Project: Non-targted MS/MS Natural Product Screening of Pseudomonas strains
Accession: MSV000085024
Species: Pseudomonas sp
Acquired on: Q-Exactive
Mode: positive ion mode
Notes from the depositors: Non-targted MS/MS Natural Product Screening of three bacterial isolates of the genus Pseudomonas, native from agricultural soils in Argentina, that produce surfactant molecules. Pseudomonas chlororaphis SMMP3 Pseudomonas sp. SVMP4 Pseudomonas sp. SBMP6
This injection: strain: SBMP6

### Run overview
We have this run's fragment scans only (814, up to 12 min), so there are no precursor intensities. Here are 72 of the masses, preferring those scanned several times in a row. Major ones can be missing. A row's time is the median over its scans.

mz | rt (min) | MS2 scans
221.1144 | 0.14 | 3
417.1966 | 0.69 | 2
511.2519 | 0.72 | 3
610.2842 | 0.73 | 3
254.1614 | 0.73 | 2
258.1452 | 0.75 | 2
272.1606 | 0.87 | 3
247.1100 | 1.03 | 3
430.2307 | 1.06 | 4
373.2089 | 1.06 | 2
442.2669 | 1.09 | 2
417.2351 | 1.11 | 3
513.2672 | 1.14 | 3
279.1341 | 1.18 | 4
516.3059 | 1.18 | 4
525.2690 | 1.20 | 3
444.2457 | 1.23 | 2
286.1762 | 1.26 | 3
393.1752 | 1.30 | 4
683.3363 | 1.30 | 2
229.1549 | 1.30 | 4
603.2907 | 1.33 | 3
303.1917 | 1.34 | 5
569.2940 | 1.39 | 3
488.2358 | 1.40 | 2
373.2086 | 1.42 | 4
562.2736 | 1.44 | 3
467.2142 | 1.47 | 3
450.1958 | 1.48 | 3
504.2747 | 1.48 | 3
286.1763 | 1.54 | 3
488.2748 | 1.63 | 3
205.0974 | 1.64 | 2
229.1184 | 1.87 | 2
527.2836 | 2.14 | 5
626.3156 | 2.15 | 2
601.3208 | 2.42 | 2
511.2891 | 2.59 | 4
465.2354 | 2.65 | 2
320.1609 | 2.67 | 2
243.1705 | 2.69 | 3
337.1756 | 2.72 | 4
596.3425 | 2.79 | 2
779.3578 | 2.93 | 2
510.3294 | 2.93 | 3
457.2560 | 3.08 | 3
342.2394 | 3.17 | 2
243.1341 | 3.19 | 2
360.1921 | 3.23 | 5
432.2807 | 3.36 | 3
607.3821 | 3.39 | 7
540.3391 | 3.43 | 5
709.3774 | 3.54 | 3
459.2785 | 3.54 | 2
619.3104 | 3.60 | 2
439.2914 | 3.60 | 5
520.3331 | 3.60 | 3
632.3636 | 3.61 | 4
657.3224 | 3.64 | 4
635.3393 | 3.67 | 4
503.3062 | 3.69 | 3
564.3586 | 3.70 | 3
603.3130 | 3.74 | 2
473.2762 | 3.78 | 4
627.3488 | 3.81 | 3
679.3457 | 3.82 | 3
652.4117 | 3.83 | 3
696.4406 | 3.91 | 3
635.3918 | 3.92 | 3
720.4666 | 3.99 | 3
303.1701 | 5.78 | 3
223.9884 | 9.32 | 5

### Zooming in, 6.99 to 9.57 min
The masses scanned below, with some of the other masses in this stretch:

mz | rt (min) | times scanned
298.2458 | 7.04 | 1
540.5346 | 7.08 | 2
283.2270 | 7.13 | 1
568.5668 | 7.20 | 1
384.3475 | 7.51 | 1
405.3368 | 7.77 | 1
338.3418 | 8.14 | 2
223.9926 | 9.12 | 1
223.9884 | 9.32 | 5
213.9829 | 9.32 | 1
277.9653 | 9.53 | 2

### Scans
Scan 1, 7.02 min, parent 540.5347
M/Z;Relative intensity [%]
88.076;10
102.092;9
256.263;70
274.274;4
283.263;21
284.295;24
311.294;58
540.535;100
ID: The ion is C34H70NO3+. Confidence 0.99.
Peak assignments:
  88.076: C4H10NO+
  102.092: C5H12NO+
  256.263: C16H34NO+
  274.274: C16H36NO2+
  283.263: C18H35O2+
  284.295: C18H38NO+
  311.294: C20H39O2+
  540.535: C34H70NO3+ (precursor)

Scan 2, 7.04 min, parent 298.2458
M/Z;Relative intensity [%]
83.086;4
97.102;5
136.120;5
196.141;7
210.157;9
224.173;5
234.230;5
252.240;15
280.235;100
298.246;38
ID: The ion is C18H33O3+. What was isolated is the M+1 isotope of that ion.

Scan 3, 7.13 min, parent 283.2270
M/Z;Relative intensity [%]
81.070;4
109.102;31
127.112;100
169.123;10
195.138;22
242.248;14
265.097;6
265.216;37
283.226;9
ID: Ion formula probably C17H31O3+. Confidence 0.88.
Peak assignments:
  81.070: C6H9+
  109.102: C8H13+
  127.112: C8H15O+
  169.123: C10H17O2+
  195.138: C12H19O2+ loss of C5H12O
  265.216: C17H29O2+ loss of H2O
  283.226: C17H31O3+ (precursor)

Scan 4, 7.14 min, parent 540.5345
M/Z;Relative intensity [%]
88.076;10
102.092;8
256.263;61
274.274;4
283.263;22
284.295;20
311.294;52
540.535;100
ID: The ion is C34H70NO3+. Confidence 0.99.
Peak assignments:
  88.076: C4H10NO+
  102.092: C5H12NO+
  256.263: C16H34NO+
  274.274: C16H36NO2+
  283.263: C18H35O2+
  284.295: C18H38NO+
  311.294: C20H39O2+
  540.535: C34H70NO3+ (precursor)

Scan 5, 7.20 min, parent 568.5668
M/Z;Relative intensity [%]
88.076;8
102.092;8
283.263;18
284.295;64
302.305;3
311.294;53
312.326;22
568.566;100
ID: The ion is C36H74NO3+. Confidence 0.99. Likely class: Fatty Acyls.
Peak assignments:
  283.263: C18H35O2+
  284.295: C18H38NO+
  302.305: C18H40NO2+
  311.294: C20H39O2+
  312.326: C20H42NO+
  568.566: C36H74NO3+ (precursor)

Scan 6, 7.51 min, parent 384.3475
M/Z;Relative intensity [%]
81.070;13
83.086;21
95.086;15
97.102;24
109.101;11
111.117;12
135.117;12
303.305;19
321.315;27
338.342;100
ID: C23H46NO3+; most likely C23H45NO3 as [M+H]+. No structure assigned. Confidence 0.98.
Peak assignments:
  81.070: C6H9+
  83.086: C6H11+
  95.086: C7H11+
  97.102: C7H13+
  109.101: C8H13+
  111.117: C8H15+
  135.117: C10H15+
  303.305: C22H39+
  321.315: C22H41O+ loss of CH5NO2
  338.342: C22H44NO+ loss of CH2O2
Ranked candidates for C23H45NO3 [M+H]+:
  23-amino-23-oxotricosanoic acid, NC(=O)CCCCCCCCCCCCCCCCCCCCCC(=O)O, p=0.14
  other, p=0.86

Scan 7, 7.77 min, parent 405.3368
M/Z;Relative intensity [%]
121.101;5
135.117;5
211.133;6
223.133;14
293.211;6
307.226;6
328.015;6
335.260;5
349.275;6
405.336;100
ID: Ion formula probably C26H45O3+. Confidence 0.60.
Peak assignments:
  121.101: C9H13+
  135.117: C10H15+
  211.133: C12H19O3+
  223.133: C13H19O3+
  293.211: C18H29O3+
  335.260: C21H35O3+ loss of C5H10
  349.275: C22H37O3+ loss of C4H8
  405.336: C26H45O3+ (precursor)

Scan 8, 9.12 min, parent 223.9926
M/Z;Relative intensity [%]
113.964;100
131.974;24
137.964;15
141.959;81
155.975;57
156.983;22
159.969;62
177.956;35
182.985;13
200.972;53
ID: Likely inorganic or metal-containing ion. Confidence 0.80.

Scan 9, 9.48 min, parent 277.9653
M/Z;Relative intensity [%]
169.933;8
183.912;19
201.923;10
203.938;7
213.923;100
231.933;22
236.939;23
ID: Likely inorganic or metal-containing ion. Confidence 0.80.

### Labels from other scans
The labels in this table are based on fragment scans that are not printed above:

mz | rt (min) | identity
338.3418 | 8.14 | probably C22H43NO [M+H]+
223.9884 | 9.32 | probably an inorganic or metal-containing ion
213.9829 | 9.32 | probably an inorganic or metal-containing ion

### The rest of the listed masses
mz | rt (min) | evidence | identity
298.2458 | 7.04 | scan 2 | perhaps an isotope peak of C18H33O3+
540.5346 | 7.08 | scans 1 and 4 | C34H70NO3+
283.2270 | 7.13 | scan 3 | tentatively C17H31O3+
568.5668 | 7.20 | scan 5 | C36H74NO3+
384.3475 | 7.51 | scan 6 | probably C23H45NO3 [M+H]+
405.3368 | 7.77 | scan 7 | tentatively C26H45O3+
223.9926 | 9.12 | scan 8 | probably an inorganic or metal-containing ion
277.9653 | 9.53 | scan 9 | probably an inorganic or metal-containing ion